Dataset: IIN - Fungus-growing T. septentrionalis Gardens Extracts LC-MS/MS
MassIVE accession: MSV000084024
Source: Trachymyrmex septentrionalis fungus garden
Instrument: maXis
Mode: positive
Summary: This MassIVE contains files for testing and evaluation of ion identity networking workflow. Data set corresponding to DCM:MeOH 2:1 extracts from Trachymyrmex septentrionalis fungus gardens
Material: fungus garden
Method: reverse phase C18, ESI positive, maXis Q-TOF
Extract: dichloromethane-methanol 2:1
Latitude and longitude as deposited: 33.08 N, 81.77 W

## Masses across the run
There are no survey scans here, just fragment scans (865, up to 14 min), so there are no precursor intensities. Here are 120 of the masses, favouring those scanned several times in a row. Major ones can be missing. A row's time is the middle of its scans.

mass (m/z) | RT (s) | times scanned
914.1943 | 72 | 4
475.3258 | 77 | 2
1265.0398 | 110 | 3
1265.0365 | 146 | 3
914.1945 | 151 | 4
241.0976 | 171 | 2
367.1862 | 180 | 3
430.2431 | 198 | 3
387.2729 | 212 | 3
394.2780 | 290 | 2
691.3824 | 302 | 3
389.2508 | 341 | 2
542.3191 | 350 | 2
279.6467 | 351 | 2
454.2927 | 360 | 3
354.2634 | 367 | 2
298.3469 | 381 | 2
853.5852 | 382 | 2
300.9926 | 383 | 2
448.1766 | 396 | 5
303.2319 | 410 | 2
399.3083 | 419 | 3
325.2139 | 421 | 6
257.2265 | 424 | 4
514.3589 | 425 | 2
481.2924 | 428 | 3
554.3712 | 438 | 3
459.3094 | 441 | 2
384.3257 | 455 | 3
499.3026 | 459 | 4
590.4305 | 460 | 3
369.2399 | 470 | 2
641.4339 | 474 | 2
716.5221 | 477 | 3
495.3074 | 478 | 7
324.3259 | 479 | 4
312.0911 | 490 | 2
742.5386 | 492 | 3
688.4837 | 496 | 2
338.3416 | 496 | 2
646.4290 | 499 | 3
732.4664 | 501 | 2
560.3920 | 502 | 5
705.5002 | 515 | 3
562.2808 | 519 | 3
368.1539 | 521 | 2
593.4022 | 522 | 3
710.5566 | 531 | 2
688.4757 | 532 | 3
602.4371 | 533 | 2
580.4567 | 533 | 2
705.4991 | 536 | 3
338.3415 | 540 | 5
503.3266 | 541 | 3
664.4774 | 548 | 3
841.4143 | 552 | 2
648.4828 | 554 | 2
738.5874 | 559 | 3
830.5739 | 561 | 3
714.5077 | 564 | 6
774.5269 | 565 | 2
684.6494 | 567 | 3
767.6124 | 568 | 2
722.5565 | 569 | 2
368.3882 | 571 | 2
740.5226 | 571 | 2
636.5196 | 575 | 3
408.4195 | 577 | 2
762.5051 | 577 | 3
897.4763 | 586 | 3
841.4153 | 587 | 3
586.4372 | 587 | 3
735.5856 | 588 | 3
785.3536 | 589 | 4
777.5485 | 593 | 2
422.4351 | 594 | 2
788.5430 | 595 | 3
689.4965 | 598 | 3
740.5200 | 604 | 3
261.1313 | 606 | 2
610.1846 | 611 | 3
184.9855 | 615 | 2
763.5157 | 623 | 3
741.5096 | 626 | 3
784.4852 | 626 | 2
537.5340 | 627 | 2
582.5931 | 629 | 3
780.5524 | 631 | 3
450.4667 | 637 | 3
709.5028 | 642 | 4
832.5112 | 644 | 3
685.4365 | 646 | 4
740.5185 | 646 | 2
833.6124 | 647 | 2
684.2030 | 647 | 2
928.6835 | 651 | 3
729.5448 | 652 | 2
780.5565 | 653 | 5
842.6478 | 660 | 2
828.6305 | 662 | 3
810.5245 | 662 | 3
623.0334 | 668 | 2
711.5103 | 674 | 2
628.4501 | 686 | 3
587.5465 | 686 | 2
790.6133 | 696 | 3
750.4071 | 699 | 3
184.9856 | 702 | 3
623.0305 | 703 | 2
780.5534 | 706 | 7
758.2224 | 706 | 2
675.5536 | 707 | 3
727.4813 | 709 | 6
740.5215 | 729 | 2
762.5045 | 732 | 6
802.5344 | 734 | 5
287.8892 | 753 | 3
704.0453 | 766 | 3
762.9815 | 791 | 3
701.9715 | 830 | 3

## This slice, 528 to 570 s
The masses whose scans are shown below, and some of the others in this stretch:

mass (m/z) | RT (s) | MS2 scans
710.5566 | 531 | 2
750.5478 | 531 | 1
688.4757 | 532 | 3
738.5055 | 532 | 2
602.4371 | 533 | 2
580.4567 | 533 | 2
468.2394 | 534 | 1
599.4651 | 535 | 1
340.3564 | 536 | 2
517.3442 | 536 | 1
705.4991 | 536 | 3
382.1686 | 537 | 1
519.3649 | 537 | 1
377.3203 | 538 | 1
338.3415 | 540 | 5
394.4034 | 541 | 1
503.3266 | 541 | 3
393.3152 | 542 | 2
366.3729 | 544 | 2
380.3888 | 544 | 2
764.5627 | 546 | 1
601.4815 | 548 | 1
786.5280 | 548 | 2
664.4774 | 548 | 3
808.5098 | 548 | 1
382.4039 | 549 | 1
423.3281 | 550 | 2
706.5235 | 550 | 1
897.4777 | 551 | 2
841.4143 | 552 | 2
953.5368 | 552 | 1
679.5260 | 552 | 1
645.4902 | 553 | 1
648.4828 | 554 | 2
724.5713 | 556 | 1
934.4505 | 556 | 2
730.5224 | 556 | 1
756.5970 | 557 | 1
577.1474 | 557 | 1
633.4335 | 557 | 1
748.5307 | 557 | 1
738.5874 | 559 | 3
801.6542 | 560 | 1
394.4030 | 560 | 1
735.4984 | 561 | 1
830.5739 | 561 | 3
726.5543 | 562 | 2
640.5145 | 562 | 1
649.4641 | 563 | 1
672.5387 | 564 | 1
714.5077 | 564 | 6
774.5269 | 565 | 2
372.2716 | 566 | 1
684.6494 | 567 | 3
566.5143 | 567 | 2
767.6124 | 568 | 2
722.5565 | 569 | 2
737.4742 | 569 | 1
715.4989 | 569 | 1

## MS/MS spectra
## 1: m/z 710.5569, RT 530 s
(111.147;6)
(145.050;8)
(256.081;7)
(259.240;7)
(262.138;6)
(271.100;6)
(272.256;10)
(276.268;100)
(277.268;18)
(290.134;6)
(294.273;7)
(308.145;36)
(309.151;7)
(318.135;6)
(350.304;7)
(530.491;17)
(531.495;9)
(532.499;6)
Ion formula probably C41H76NO8+. Class: Sphingolipids.
Fragment ions:
- 530.491 C35H64NO2+
- 350.304 C22H40NO2+
- 318.135 C17H20NO5+
- 276.268 C19H34N+
- 272.256 C16H34NO2+
- 259.240 C19H31+
- 256.081 C11H14NO6+
- 145.050 C6H9O4+

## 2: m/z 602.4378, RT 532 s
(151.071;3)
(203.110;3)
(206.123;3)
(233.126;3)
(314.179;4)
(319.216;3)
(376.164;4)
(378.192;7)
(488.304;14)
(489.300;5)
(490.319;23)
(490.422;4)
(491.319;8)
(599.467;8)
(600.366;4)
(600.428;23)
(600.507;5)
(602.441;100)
Ion formula probably C34H61NNaO6+. This scan alone may not settle the call.

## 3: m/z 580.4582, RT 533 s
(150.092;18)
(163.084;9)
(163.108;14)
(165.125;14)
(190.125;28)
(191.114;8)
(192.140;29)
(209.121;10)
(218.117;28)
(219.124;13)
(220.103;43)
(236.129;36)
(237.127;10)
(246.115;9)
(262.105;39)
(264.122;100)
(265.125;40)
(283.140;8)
Ion formula probably C34H62NO6+. This ion alone may not settle the call.
Fragment ions:
- 264.122 C14H18NO4+
- 237.127 C17H17O+
- 236.129 C13H18NO3+
- 219.124 C10H19O5+
- 218.117 C13H16NO2+
- 192.140 C12H18NO+
- 150.092 C9H12NO+

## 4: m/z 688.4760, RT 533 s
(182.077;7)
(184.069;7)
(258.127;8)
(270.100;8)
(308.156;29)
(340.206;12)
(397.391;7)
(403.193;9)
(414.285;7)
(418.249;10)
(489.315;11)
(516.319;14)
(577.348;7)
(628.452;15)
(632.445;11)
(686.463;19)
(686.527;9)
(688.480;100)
Precursor loses C2H4O2 to 628.452.

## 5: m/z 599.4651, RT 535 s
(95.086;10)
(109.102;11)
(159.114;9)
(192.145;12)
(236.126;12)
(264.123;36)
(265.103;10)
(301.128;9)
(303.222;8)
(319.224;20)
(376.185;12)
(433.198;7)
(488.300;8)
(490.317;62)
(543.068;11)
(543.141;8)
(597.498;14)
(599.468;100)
By mass alone: 109.102 C8H13+, 95.086 C7H11+.

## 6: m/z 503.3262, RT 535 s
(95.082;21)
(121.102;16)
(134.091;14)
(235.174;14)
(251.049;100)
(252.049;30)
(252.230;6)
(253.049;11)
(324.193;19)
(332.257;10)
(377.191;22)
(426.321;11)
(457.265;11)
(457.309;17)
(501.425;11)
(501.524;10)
Ion formula probably C30H48O4P+. This scan alone may not settle the call.

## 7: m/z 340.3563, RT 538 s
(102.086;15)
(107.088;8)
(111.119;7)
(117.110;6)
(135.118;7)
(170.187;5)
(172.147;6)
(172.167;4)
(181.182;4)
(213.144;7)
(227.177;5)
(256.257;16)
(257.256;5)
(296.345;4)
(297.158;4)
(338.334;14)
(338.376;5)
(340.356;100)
Ion formula probably C22H46NO+. This scan alone may not settle the call.

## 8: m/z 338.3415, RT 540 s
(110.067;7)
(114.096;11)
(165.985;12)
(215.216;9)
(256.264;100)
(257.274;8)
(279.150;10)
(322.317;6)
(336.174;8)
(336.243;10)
Ion formula probably C22H44NO+.
Fragment ions:
- 256.264 C16H34NO+ (loss of C6H10)
Ranked candidates for C22H43NO [M+H]+:
- N-cyclohexylhexadecanamide, CCCCCCCCCCCCCCCC(=O)NC1CCCCC1, p=21%
- other, p=79%

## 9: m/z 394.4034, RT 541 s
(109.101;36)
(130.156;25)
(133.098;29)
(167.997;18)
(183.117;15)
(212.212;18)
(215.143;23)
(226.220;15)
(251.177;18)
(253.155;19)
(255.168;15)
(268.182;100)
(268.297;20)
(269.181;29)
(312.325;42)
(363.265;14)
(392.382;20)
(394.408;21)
Ion formula probably C26H52NO+. This scan alone may not settle the call. Much of the strong signal is not assigned to this ion.

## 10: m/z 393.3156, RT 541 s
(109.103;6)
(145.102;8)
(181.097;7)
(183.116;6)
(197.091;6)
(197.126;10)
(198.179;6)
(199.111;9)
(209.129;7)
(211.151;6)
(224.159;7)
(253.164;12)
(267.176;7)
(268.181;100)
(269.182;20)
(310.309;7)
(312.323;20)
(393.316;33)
Ion formula probably C28H41O+. This spectrum alone may not be enough to confirm it.
Fragment ions:
- 393.316 precursor
- 267.176 C19H23O+
- 199.111 C14H15O+
- 183.116 C14H15+
- 145.102 C11H13+
Ranked candidates for C28H40O [M+H]+:
- Ergosta-4,6,8(14),22-tetraen-3-one, CC(C)C(C)C=CC(C)C1CCC2=C3C=CC4=CC(=O)CCC4(C)C3CCC21C, p=18%
- other, p=82%

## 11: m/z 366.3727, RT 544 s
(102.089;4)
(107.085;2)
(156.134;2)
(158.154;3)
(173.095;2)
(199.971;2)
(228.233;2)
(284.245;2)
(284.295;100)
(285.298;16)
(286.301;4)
Likely formula C24H47NO ([M+H]+, ion C24H48NO+). This scan alone may not settle the call.
Fragment ions:
- 284.295 C18H38NO+ (loss of C6H10)

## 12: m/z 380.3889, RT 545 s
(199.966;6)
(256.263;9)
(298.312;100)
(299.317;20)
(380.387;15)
Likely formula C25H49NO ([M+H]+, ion C25H50NO+).
Fragment ions:
- 380.387 precursor
- 298.312 C19H40NO+ (loss of C6H10)
- 256.263 C16H34NO+

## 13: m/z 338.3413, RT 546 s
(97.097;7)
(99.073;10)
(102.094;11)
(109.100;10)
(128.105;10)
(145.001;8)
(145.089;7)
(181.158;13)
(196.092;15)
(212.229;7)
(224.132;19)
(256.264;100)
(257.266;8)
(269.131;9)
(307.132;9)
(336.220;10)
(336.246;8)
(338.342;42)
Likely formula C22H43NO ([M+H]+, ion C22H44NO+).
Fragment ions:
- 338.342 precursor
- 256.264 C16H34NO+ (loss of C6H10)
- 181.158 C12H21O+
- 109.100 C8H13+

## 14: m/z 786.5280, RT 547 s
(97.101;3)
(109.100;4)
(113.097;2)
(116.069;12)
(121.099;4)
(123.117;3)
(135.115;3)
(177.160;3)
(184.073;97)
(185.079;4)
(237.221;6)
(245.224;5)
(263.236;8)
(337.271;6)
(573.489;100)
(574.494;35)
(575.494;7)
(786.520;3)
Likely the lipid PS 36:3 (C42H76NO10P, [M+H]+).
Fragment ions:
- 786.520 precursor
- 573.489 C37H65O4+
- 337.271 C21H37O3+
- 263.236 C18H31O+
- 237.221 C16H29O+
- 184.073 C5H15NO4P+
- 116.069 C5H10NO2+

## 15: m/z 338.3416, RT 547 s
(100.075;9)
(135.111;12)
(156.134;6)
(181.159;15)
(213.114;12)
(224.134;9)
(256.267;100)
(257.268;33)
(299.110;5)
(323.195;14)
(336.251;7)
The ion is C22H44NO+. This scan alone may not settle the call. Much of the strong signal is not assigned to this ion.

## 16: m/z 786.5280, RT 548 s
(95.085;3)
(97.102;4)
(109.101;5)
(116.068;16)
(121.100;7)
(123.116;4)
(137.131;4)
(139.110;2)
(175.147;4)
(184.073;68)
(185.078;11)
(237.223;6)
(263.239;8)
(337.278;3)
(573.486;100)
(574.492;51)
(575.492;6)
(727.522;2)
Likely the lipid PS 36:3 (C42H76NO10P, [M+H]+).
Fragment ions:
- 574.492 C33H69NO4P+
- 573.486 C37H65O4+
- 263.239 C18H31O+
- 237.223 C16H29O+
- 184.073 C5H15NO4P+
- 121.100 C9H13+
- 109.101 C8H13+
- 97.102 C7H13+

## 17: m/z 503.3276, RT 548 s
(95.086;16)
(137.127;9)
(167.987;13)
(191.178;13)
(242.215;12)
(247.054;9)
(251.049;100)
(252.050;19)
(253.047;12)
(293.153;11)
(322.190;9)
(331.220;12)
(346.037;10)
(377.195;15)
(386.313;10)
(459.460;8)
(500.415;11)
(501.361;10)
Ion formula probably C30H48O4P+. This scan alone may not settle the call.

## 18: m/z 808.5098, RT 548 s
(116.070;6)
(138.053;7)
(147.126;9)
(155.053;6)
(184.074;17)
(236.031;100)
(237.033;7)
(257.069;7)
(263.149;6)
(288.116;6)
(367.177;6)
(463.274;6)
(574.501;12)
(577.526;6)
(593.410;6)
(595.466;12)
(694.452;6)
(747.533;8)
Appears at about the same time as scan 14, and the two masses fit one molecule, C42H76NO10P, as [M+H]+ there and [M+Na]+ here. Likely the lipid PS 36:3 (C42H76NO10P, [M+Na]+). This ion alone may not settle the call.
Fragment ions:
- 593.410 C29H63NaO8P+
- 263.149 C12H23O6+
- 138.053 C5H9NNaO2+
- 116.070 C5H10NO2+

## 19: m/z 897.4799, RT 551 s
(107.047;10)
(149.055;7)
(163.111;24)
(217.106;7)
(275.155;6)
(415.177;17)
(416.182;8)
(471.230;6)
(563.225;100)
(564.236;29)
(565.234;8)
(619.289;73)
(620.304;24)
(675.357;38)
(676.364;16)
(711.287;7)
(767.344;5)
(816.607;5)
Ion formula probably C53H69O12+.
Fragment ions:
- 767.344 C45H51O11+
- 675.357 C40H51O9+
- 619.289 C36H43O9+
- 563.225 C32H35O9+
- 471.230 C34H31O2+
- 217.106 C10H17O5+
- 163.111 C11H15O+
Ranked candidates for C53H68O12 [M+H]+:
- CC(C)(C)c1cc(CCC(=O)OCC(COC(=O)CCc2ccc(O)cc2)(COC(=O)CCc2ccc(O)cc2)COC(=O)CCc2cc(C(C)(C)C)c(O)c(C(C)(C)C)c2)ccc1O (in silico), p=14%
- other, p=86%

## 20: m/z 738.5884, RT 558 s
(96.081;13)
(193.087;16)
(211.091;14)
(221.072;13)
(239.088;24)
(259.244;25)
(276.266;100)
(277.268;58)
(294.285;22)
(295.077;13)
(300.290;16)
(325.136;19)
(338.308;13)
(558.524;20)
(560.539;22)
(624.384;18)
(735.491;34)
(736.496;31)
Likely the lipid HexCer 37:3;O2 (C43H79NO8, [M+H]+).

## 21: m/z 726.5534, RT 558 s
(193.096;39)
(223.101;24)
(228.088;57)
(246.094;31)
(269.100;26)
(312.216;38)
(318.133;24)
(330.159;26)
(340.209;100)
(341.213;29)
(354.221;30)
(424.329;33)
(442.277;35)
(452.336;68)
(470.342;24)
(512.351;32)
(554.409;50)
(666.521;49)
Ion formula probably C41H76NO9+. This scan alone may not settle the call.
Fragment ions:
- 554.409 C31H56NO7+
- 452.336 C26H46NO5+
- 442.277 C23H40NO7+
- 424.329 C21H46NO7+
- 354.221 C26H28N+
- 318.133 C17H20NO5+
- 312.216 C17H30NO4+
- 269.100 C13H17O6+
- 228.088 C10H14NO5+

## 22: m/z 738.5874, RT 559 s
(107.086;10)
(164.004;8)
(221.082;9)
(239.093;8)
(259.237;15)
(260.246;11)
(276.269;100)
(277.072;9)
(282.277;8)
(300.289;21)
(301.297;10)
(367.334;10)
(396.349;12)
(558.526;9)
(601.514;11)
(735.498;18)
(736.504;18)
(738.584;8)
Ion formula probably C43H80NO8+. Class: Sphingolipids.
Fragment ions:
- 738.584 precursor
- 601.514 C39H69O4+
- 558.526 C37H68NO2+
- 396.349 C24H46NO3+
- 367.334 C27H43+
- 300.289 C18H38NO2+
- 282.277 C18H36NO+
- 277.072 C14H13O6+
- 276.269 C19H34N+
- 221.082 C12H13O4+
- 107.086 C8H11+

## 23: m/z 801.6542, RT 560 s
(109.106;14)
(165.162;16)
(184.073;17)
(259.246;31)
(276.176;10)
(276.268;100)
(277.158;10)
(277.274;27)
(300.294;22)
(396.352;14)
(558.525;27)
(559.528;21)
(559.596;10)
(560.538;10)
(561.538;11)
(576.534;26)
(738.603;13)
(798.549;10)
Tentatively the lipid HexCer 39:2;O3 (C45H85NO9, [M+NH4]+).
Fragment ions:
- 576.534 C37H70NO3+
- 561.538 C36H69N2O2+
- 560.538 C37H70NO2+
- 559.596 C38H75N2+
- 559.528 C34H71O5+
- 277.158 C20H21O+
- 276.268 C19H34N+
- 276.176 C20H22N+

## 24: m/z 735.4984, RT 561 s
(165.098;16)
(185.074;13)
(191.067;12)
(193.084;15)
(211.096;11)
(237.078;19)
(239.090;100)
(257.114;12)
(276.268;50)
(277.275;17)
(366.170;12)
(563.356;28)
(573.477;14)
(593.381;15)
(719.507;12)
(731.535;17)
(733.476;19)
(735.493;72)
Ion formula probably C40H73NaO8P+. This ion alone may not settle the call.
Fragment ions:
- 735.493 precursor
- 193.084 C9H14NaO3+
- 191.067 C9H12NaO3+

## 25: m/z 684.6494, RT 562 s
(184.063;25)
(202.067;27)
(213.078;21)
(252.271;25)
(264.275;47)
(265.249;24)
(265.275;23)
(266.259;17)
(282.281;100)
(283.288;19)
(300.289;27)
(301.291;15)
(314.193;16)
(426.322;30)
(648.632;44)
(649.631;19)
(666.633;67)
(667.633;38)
Likely the lipid Cer 42:0;O4 (C42H85NO5, [M+H]+).
Fragment ions:
- 666.633 C42H84NO4+ (loss of H2O)
- 648.632 C42H82NO3+ (loss of 2 H2O)
- 300.289 C18H38NO2+
- 282.281 C18H36NO+

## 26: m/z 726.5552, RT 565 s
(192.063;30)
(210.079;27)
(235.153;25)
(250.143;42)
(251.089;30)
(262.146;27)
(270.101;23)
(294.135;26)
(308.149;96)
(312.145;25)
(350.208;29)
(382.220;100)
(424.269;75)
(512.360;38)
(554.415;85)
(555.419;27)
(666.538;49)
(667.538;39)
Ion formula probably C41H76NO9+. This scan alone may not settle the call.
Fragment ions:
- 512.360 C28H50NO7+
- 424.269 C23H38NO6+
- 312.145 C15H22NO6+
- 308.149 C16H22NO5+
- 294.135 C15H20NO5+
- 250.143 C14H20NO3+
- 235.153 C11H23O5+

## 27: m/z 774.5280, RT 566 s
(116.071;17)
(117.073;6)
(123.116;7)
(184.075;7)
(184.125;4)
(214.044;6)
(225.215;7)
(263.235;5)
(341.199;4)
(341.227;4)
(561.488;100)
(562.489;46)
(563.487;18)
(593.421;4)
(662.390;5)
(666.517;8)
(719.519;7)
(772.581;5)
Likely the lipid PS 35:2 (C41H76NO10P, [M+H]+). This scan alone may not settle the call.
Fragment ions:
- 719.519 C39H76O9P+ (loss of C2HNO)
- 563.487 C32H67O7+
- 561.488 C36H65O4+
- 263.235 C18H31O+
- 123.116 C9H15+
- 116.071 C5H10NO2+

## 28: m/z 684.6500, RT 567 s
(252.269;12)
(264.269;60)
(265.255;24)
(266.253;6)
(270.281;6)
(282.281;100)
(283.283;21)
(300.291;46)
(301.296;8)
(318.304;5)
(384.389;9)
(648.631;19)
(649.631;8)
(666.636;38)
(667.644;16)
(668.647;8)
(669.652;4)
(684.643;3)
Tentatively the lipid Cer 42:0;O4 (C42H85NO5, [M+H]+).
Fragment ions:
- 684.643 precursor
- 666.636 C42H84NO4+ (loss of H2O)
- 648.631 C42H82NO3+ (loss of 2 H2O)
- 300.291 C18H38NO2+
- 282.281 C18H36NO+
- 270.281 C17H36NO+
- 265.255 C18H33O+
- 264.269 C18H34N+
- 252.269 C17H34N+

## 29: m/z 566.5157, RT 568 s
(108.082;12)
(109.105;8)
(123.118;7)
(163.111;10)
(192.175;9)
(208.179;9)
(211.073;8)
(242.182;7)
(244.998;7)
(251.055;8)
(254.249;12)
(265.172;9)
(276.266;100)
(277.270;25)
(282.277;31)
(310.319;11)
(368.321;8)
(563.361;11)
Ion formula probably C35H68NO4+. This scan alone may not settle the call.
Fragment ions:
- 282.277 C18H36NO+
- 276.266 C19H34N+
- 254.249 C16H32NO+
- 192.175 C13H22N+
- 163.111 C11H15O+
- 123.118 C9H15+

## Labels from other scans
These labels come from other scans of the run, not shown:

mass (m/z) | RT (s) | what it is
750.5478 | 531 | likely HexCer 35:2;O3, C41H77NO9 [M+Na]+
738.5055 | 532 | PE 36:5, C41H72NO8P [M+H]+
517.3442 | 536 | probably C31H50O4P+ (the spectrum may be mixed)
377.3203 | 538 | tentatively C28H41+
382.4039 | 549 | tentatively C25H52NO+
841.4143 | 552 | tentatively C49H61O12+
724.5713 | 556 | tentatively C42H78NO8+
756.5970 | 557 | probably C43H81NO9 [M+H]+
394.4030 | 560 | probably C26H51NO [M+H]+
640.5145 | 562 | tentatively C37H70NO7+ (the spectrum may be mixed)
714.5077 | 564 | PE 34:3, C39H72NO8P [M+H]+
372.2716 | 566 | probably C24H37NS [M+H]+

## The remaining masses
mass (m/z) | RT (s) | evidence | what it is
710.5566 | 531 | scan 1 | tentatively C41H76NO8+
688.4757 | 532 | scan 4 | unknown
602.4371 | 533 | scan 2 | tentatively C34H61NNaO6+
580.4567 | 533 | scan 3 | tentatively C34H62NO6+
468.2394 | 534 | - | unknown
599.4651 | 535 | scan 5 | unknown
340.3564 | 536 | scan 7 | tentatively C22H46NO+
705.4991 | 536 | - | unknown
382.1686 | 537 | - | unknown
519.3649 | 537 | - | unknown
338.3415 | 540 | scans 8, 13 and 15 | probably C22H43NO [M+H]+
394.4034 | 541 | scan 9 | tentatively C26H52NO+ (the spectrum may be mixed)
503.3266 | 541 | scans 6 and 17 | tentatively C30H48O4P+
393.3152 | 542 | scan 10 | tentatively C28H41O+
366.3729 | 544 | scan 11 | probably C24H47NO [M+H]+
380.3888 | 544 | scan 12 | probably C25H49NO [M+H]+
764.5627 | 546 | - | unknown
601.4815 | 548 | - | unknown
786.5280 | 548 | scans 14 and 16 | likely PS 36:3, C42H76NO10P [M+H]+
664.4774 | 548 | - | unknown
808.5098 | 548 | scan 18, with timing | probably [M+Na]+ of the molecule that gives 786.5280 (likely PS 36:3)
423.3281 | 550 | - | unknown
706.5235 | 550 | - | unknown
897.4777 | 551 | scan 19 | tentatively C53H69O12+
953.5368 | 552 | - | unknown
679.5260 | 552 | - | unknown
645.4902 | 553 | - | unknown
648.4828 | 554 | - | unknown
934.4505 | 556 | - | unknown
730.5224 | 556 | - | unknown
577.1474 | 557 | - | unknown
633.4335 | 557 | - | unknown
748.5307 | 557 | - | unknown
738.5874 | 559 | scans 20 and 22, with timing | likely HexCer 37:3;O2, C43H79NO8 [M+H]+, though it may just be [M+H-H2O]+ of the molecule that gives 756.5970 (C43H81NO9)
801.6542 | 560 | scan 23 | tentatively HexCer 39:2;O3, C45H85NO9 [M+NH4]+
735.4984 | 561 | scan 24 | tentatively C40H73NaO8P+
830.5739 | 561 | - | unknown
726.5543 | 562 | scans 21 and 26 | tentatively C41H76NO9+
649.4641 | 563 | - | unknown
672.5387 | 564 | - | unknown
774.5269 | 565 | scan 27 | likely PS 35:2, C41H76NO10P [M+H]+
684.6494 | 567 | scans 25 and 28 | likely Cer 42:0;O4, C42H85NO5 [M+H]+
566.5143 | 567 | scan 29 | tentatively C35H68NO4+
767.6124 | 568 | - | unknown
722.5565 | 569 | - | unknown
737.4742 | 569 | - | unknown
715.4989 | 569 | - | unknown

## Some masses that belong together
- At 548 s, 2 masses probably come from one molecule, likely PS 36:3 (C42H76NO10P): 786.5280 [M+H]+ and 808.5098 [M+Na]+.